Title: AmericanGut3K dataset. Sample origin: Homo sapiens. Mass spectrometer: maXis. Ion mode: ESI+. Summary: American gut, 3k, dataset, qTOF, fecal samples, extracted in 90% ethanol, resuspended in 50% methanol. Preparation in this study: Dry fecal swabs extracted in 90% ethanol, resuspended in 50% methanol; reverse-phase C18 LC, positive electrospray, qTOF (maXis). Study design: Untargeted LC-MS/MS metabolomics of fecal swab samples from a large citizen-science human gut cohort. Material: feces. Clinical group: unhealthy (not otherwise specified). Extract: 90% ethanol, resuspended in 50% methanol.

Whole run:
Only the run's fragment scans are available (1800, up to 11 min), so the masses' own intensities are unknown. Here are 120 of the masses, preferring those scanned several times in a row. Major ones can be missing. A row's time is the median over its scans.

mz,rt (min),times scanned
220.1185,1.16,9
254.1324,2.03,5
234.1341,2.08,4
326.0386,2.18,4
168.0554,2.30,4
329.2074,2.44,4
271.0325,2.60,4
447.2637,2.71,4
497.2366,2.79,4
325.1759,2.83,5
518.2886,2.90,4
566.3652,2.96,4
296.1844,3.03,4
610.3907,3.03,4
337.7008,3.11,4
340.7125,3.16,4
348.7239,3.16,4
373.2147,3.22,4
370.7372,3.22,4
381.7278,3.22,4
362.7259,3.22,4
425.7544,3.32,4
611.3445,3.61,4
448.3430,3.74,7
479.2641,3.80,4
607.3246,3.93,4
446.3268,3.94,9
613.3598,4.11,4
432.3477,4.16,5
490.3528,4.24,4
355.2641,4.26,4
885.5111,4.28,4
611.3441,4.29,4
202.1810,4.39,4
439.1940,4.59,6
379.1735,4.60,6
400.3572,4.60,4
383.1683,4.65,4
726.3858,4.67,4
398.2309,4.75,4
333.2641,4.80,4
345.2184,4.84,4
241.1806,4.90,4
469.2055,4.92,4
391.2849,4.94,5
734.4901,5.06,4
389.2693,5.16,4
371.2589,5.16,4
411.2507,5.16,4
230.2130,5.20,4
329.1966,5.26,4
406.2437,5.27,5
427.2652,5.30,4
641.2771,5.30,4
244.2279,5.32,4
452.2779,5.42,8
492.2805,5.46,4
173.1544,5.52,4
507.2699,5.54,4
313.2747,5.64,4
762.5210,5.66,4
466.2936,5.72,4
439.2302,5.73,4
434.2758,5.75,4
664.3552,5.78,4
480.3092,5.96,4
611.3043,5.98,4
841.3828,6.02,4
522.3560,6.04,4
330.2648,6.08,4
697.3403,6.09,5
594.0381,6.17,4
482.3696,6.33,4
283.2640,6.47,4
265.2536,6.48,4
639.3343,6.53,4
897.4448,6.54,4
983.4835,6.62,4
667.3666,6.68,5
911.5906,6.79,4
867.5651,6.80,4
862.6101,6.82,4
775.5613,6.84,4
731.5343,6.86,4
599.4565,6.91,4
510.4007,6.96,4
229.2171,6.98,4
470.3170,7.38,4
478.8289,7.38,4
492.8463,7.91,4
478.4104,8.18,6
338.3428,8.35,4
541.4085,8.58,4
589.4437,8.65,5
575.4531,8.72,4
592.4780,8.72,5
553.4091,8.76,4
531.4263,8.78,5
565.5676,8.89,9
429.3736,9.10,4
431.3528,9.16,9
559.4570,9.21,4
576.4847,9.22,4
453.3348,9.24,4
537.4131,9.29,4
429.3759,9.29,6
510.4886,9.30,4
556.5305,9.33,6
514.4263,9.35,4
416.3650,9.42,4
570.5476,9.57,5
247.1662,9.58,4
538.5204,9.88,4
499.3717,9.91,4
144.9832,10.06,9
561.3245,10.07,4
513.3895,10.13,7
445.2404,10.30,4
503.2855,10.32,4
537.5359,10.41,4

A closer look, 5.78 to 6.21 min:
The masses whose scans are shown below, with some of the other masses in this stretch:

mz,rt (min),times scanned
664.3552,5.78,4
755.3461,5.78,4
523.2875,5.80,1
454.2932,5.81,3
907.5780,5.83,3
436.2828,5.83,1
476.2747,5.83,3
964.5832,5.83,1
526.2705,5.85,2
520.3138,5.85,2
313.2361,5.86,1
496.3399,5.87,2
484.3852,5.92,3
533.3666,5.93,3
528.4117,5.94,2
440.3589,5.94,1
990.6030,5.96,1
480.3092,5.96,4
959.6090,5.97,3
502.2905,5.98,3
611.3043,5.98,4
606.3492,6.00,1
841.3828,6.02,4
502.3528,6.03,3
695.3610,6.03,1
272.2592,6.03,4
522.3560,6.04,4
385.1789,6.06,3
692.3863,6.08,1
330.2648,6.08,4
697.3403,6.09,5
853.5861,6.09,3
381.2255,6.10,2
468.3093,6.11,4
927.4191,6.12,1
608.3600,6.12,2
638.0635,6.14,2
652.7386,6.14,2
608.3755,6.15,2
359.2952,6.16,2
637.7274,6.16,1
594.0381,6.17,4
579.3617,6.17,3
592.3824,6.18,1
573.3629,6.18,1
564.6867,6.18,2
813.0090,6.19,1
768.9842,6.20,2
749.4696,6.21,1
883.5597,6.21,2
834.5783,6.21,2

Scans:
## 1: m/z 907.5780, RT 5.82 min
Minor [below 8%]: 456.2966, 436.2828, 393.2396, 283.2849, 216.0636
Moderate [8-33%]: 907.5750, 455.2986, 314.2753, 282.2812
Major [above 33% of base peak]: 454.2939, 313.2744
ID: The ion is C42H89N2O14P2+. (p = 1.00). Likely class: Glycerophospholipids.
Peak formulas, by exact mass:
- 282.2812 C18H36NO+
- 313.2744 C19H37O3+
- 436.2828 C21H43NO6P+
- 454.2939 C21H45NO7P+
- 907.5750 C42H89N2O14P2+ (precursor)

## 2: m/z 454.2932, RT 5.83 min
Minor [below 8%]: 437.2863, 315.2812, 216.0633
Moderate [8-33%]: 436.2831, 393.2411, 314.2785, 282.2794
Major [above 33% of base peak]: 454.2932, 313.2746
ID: Fragments are those of a lysophosphatidylethanolamine. Mass fits LPE 16:0, C21H44NO7P, as [M+H]+.
Peak formulas, by exact mass:
- 216.0633 C5H15NO6P+
- 282.2794 C18H36NO+
- 313.2746 C19H37O3+
- 393.2411 C19H38O6P+ (C2H7NO lost)
- 436.2831 C21H43NO6P+ (H2O lost)
- 454.2932 C21H45NO7P+ (precursor)

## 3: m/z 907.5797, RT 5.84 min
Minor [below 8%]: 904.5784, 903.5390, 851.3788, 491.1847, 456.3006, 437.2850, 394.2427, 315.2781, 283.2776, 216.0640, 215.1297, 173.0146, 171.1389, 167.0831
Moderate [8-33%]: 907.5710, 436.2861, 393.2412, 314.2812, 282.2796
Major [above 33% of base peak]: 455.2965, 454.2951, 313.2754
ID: Appears at about the same time as scan 2, and the two masses fit one molecule, C21H44NO7P, as [M+H]+ there and [2M+H]+ here. That would make the ion C42H89N2O14P2+.
Peak formulas, by exact mass:
- 171.1389 C10H19O2+
- 216.0640 C5H15NO6P+
- 282.2796 C18H36NO+
- 313.2754 C19H37O3+

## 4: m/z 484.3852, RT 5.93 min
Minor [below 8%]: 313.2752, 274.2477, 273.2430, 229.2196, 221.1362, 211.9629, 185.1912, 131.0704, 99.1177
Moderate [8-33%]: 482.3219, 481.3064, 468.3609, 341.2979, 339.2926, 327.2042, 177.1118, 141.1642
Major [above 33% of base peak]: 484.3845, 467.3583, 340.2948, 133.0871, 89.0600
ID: Tentatively CCCCCCCCCCOCCOCCOCCOCCOCCOCCOCCO or a related isomer (C24H50O8, [M+NH4]+). (p = 0.53). Likely class: Organooxygen compounds.
Peak formulas, by exact mass:
- 89.0600 C4H9O2+
- 99.1177 C7H15+
- 131.0704 C6H11O3+
- 133.0871 C6H13O3+
- 141.1642 C10H21+
- 177.1118 C8H17O4+
- 185.1912 C12H25O+
- 327.2042 C14H31O8+
- 339.2926 C21H39O3+
- 467.3583 C24H51O8+ (NH3 lost)
- 484.3845 C24H54NO8+ (precursor)

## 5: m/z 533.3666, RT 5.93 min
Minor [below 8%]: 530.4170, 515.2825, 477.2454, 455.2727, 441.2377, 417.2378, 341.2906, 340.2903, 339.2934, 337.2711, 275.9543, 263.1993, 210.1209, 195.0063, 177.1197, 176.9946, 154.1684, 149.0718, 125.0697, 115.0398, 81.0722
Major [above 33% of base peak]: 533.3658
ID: The ion is C26H54NaO9+. Another ion of the same compound would help confirm this.

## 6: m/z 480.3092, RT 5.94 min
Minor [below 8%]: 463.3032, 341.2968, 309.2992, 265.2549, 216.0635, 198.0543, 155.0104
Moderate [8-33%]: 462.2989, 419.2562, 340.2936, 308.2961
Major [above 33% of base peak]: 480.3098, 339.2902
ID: [M+H]+ of LPE 18:1, C23H46NO7P (rule-based lipid annotation).
Peak formulas, by exact mass:
- 216.0635 C5H15NO6P+
- 308.2961 C20H38NO+
- 339.2902 C21H39O3+
- 419.2562 C21H40O6P+ (C2H7NO lost)
- 462.2989 C23H45NO6P+ (H2O lost)
- 480.3098 C23H47NO7P+ (precursor)

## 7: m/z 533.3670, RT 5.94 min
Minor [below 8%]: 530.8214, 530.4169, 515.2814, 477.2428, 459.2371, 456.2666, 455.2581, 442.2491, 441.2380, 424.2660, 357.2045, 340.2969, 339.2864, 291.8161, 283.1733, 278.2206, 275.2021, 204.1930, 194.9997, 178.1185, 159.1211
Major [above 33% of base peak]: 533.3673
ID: The ion is C26H54NaO9+. Another ion of the same compound would help confirm this.

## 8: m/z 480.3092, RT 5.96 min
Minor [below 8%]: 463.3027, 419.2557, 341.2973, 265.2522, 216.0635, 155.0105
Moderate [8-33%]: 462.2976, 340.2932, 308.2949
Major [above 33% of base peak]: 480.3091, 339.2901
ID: Fragments are those of a lysophosphatidylethanolamine. Mass fits LPE 18:1, C23H46NO7P, as [M+H]+. The chain is known only by its carbons and double bonds.
Peak formulas, by exact mass:
- 216.0635 C5H15NO6P+
- 308.2949 C20H38NO+
- 339.2901 C21H39O3+
- 419.2557 C21H40O6P+ (C2H7NO lost)
- 462.2976 C23H45NO6P+ (H2O lost)
- 480.3091 C23H47NO7P+ (precursor)

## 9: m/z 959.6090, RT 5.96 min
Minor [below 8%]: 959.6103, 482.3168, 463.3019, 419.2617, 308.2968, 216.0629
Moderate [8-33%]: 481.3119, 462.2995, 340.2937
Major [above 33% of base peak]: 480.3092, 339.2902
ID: Elutes with scan 6, and together they fit one molecule, C23H46NO7P, as [M+H]+ there and [2M+H]+ here. That would make the ion C46H93N2O14P2+.
Peak formulas, by exact mass:
- 308.2968 C20H38NO+
- 339.2902 C21H39O3+
- 480.3092 C23H47NO7P+
- 959.6103 C46H93N2O14P2+ (precursor)

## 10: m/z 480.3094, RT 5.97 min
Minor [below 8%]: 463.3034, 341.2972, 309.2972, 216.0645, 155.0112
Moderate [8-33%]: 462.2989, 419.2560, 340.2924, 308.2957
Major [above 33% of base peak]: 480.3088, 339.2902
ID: [M+H]+ of LPE 18:1, C23H46NO7P (rule-based lipid annotation). The chain is known only by its carbons and double bonds.
Peak formulas, by exact mass:
- 216.0645 C5H15NO6P+
- 308.2957 C20H38NO+
- 339.2902 C21H39O3+
- 419.2560 C21H40O6P+ (C2H7NO lost)
- 462.2989 C23H45NO6P+ (H2O lost)
- 480.3088 C23H47NO7P+ (precursor)

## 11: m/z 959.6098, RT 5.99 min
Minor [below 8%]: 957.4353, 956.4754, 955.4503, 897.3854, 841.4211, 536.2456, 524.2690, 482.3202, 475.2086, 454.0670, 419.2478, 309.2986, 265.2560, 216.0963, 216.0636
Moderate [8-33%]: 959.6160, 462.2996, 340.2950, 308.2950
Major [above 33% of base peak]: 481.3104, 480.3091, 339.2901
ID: Appears at about the same time as scan 6, and together they fit one molecule, C23H46NO7P, as [M+H]+ there and [2M+H]+ here. So this ion is probably C46H93N2O14P2+.
Peak formulas, by exact mass:
- 216.0636 C5H15NO6P+
- 308.2950 C20H38NO+
- 339.2901 C21H39O3+
- 480.3091 C23H47NO7P+
- 959.6160 C46H93N2O14P2+ (precursor)

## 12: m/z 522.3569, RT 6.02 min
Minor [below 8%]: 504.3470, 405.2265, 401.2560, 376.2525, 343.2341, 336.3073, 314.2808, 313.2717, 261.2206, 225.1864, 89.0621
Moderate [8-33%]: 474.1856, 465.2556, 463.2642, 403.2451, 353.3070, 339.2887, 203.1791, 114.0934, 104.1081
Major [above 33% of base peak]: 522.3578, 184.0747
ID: Level 3: LPC 18:1 | C26H52NO7P | [M+H]+. The chain is known only by its carbons and double bonds.
Peak formulas, by exact mass:
- 104.1081 C5H14NO+
- 184.0747 C5H15NO4P+
- 203.1791 C15H23+
- 225.1864 C14H25O2+
- 339.2887 C21H39O3+
- 353.3070 C22H41O3+
- 504.3470 C26H51NO6P+ (H2O lost)
- 522.3578 C26H53NO7P+ (precursor)

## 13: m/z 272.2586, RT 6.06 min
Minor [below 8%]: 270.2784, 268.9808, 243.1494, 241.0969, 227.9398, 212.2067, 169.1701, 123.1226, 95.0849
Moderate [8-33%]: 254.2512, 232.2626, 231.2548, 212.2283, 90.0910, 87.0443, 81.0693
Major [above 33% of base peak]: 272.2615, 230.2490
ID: The ion is C16H34NO2+. (p = 0.97).
Peak formulas, by exact mass:
- 81.0693 C6H9+
- 87.0443 C4H7O2+
- 90.0910 C4H12NO+
- 95.0849 C7H11+
- 230.2490 C14H32NO+ (C2H2O lost)
- 272.2615 C16H34NO2+ (precursor)
Possible structures for C16H33NO2 [M+H]+ (probability):
- N-dodecyl-N-(2-hydroxyethyl)acetamide, CCCCCCCCCCCCN(CCO)C(C)=O: 0.11
- 3-dehydrohexadecasphinganine, CCCCCCCCCCCCCC(=O)C(N)CO: 0.05
- not listed: 0.84

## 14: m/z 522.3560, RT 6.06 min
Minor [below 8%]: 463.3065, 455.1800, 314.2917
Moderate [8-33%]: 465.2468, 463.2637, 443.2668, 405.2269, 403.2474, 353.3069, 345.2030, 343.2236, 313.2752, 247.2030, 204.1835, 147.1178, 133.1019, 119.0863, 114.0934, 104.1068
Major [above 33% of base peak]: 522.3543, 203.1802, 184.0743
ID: LPC 18:1, C26H52NO7P, [M+H]+; lysophosphatidylcholine by its class-specific fragments. The chain is known only by its carbons and double bonds.
Peak formulas, by exact mass:
- 104.1068 C5H14NO+
- 119.0863 C9H11+
- 133.1019 C10H13+
- 147.1178 C11H15+
- 184.0743 C5H15NO4P+
- 203.1802 C15H23+
- 313.2752 C19H37O3+
- 343.2236 C15H36O6P+
- 345.2030 C14H34O7P+
- 353.3069 C22H41O3+
- 522.3543 C26H53NO7P+ (precursor)

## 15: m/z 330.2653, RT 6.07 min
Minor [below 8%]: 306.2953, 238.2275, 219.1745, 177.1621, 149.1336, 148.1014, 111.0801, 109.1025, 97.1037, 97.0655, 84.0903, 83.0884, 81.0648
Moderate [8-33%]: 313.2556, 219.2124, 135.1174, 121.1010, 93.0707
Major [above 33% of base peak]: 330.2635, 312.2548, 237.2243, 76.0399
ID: C18H35NO4, seen as [M+H]+. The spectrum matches 3-hydroxyhexadecanoyl glycine, CCCCCCCCCCCCCC(O)CC(=O)NCC(=O)O (MSI level 2). The spectrum does not place double bonds or branches. Compound class: Carboxylic acids and derivatives.
Peak formulas, by exact mass:
- 76.0399 C2H6NO2+
- 93.0707 C7H9+
- 97.0655 C6H9O+
- 109.1025 C8H13+
- 111.0801 C7H11O+
- 121.1010 C9H13+
- 135.1174 C10H15+
- 149.1336 C11H17+
- 219.2124 C16H27+
- 312.2548 C18H34NO3+ (H2O lost)
- 330.2635 C18H36NO4+ (precursor)

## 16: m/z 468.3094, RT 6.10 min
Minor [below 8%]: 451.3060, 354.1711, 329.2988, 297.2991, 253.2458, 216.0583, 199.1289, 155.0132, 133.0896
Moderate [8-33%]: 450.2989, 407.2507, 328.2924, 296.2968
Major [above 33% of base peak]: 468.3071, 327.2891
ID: LPE 17:0, C22H46NO7P, [M+H]+; lysophosphatidylethanolamine by its class-specific fragments.
Peak formulas, by exact mass:
- 296.2968 C19H38NO+
- 327.2891 C20H39O3+
- 450.2989 C22H45NO6P+ (H2O lost)
- 468.3071 C22H47NO7P+ (precursor)

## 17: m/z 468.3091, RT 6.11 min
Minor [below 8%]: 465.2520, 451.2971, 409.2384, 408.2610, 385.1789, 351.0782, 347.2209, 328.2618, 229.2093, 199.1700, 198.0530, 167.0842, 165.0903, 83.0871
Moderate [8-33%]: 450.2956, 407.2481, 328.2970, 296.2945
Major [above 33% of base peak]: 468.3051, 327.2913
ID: Lipid: LPE 17:0 (C22H46NO7P, [M+H]+). The spectrum gives chain length, not branching or attachment site.
Peak formulas, by exact mass:
- 296.2945 C19H38NO+
- 327.2913 C20H39O3+
- 468.3051 C22H47NO7P+ (precursor)

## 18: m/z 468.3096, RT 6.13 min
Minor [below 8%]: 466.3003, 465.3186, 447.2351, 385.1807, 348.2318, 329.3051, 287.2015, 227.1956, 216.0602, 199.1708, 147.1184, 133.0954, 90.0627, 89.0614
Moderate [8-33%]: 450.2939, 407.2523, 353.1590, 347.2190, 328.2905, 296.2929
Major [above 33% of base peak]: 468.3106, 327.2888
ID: Fragments are those of a lysophosphatidylethanolamine. Mass fits LPE 17:0, C22H46NO7P, as [M+H]+. The spectrum gives chain length, not branching or attachment site.
Peak formulas, by exact mass:
- 147.1184 C11H15+
- 199.1708 C12H23O2+
- 287.2015 C19H27O2+
- 327.2888 C20H39O3+
- 348.2318 C17H35NO4P+
- 468.3106 C22H47NO7P+ (precursor)

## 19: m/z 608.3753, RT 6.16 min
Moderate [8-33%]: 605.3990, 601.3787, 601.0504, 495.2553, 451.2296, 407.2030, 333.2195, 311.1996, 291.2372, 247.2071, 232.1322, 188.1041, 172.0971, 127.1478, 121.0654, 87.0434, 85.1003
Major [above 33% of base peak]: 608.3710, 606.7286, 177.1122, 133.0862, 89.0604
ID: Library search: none. Formula: undetermined. Fragments with one fitting formula: 127.1478 C9H19+, 89.0604 C4H9O2+, 87.0434 C4H7O2+.

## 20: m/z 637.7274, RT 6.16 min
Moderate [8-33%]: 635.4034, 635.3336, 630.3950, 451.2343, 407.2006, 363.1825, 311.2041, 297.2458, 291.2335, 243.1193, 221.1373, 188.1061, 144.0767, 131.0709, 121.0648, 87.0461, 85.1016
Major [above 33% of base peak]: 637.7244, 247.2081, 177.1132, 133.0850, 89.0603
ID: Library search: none. Formula: undetermined. Fragments with one fitting formula: 144.0767 C5H10N3O2+, 89.0603 C4H9O2+, 85.1016 C6H13+.

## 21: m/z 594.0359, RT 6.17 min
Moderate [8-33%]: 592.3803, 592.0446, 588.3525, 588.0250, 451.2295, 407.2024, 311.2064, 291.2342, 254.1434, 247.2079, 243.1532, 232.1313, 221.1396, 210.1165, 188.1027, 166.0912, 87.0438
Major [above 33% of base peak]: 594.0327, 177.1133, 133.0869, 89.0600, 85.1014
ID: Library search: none. Formula: undetermined. Fragments with one fitting formula: 133.0869 C6H13O3+, 89.0600 C4H9O2+, 87.0438 C4H7O2+, 85.1014 C6H13+.

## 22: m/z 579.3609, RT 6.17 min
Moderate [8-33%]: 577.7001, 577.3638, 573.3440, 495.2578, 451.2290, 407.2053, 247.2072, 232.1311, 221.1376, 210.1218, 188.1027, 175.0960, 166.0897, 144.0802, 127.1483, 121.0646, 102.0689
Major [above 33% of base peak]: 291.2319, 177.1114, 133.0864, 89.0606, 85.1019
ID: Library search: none. Formula: undetermined. Fragments with one fitting formula: 127.1483 C9H19+, 89.0606 C4H9O2+, 85.1019 C6H13+.

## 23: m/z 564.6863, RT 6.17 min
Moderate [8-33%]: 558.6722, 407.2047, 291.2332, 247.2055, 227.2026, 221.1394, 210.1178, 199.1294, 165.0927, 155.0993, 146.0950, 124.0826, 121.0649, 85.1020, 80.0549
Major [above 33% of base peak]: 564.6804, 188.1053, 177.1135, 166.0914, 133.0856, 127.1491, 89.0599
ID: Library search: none. Formula: undetermined. Fragments with one fitting formula: 165.0927 C10H13O2+, 127.1491 C9H19+, 89.0599 C4H9O2+, 85.1020 C6H13+.

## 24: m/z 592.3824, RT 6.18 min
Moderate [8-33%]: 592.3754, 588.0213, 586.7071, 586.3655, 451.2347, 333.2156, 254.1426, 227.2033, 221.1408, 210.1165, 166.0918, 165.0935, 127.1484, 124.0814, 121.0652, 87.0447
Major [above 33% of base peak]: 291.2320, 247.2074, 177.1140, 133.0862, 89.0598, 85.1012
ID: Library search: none. Formula: undetermined. Fragments with one fitting formula: 127.1484 C9H19+, 89.0598 C4H9O2+, 87.0447 C4H7O2+, 85.1012 C6H13+.

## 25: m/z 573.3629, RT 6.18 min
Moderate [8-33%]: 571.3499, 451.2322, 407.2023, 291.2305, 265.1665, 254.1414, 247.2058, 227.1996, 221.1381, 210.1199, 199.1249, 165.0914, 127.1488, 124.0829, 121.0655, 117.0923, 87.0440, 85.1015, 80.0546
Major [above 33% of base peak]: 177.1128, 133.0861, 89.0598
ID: Likely formula C30H52O10 ([M+H]+, ion C30H53O10+). (p = 0.84).
Peak formulas, by exact mass:
- 85.1015 C6H13+
- 87.0440 C4H7O2+
- 89.0598 C4H9O2+
- 117.0923 C6H13O2+
- 121.0655 C8H9O+
- 127.1488 C9H19+
- 133.0861 C6H13O3+
- 165.0914 C10H13O2+
- 177.1128 C8H17O4+
- 221.1381 C10H21O5+
- 247.2058 C17H27O+
- 265.1665 C12H25O6+

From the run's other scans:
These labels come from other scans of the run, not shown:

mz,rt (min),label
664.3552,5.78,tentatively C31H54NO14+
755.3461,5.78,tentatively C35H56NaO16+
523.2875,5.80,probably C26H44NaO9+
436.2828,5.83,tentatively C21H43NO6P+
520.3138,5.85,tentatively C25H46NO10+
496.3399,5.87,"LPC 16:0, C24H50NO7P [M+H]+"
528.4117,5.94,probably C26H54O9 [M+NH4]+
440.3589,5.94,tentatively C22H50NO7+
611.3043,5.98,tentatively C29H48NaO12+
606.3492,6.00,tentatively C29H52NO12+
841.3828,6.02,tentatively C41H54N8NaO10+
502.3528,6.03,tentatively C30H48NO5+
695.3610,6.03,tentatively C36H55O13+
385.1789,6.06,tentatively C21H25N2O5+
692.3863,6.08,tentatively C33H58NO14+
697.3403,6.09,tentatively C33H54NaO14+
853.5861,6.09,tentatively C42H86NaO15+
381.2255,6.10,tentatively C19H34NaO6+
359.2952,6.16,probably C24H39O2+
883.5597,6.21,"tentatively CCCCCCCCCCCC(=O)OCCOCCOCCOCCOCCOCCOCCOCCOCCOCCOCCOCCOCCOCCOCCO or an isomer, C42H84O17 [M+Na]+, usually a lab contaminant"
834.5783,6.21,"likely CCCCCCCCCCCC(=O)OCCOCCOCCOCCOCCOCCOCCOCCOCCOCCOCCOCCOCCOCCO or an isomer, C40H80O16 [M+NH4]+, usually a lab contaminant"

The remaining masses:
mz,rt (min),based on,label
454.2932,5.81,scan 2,"LPE 16:0, C21H44NO7P [M+H]+"
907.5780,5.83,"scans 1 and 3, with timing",probably [2M+H]+ of the molecule that gives 454.2932 (LPE 16:0)
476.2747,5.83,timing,probably [M+Na]+ of the molecule that gives 454.2932 (LPE 16:0)
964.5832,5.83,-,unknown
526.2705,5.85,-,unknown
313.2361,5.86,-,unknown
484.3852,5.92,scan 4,"tentatively CCCCCCCCCCOCCOCCOCCOCCOCCOCCOCCO or an isomer, C24H50O8 [M+NH4]+, usually a lab contaminant"
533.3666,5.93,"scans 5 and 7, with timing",probably [M+Na]+ of the molecule that gives 528.4117 (C26H54O9)
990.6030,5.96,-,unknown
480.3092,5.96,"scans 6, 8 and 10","LPE 18:1, C23H46NO7P [M+H]+"
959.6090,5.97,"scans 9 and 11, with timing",probably [2M+H]+ of the molecule that gives 480.3092 (LPE 18:1)
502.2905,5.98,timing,probably [M+Na]+ of the molecule that gives 480.3092 (LPE 18:1)
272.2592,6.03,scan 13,C16H34NO2+
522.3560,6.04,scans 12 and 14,"LPC 18:1, C26H52NO7P [M+H]+"
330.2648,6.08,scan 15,"putatively 3-hydroxyhexadecanoyl glycine or an isomer, C18H35NO4 [M+H]+"
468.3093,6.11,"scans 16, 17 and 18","LPE 17:0, C22H46NO7P [M+H]+"
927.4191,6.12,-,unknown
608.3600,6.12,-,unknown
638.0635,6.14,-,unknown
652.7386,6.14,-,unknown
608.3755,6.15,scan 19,unknown
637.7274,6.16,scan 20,unknown
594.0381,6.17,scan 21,unknown
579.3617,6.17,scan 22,unknown
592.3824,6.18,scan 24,unknown
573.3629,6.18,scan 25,probably C30H52O10 [M+H]+
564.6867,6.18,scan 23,unknown
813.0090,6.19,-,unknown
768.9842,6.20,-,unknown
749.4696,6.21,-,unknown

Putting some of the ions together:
- At 5.81 min, 3 masses probably come from one molecule, LPE 16:0 (C21H44NO7P): 454.2932 [M+H]+, 476.2747 [M+Na]+ and 907.5780 [2M+H]+.
- At 5.94 min, 2 masses probably come from one molecule, C26H54O9: 528.4117 [M+NH4]+ and 533.3666 [M+Na]+.
- At 5.96 min, 3 masses probably come from one molecule, LPE 18:1 (C23H46NO7P): 480.3092 [M+H]+, 502.2905 [M+Na]+ and 959.6090 [2M+H]+.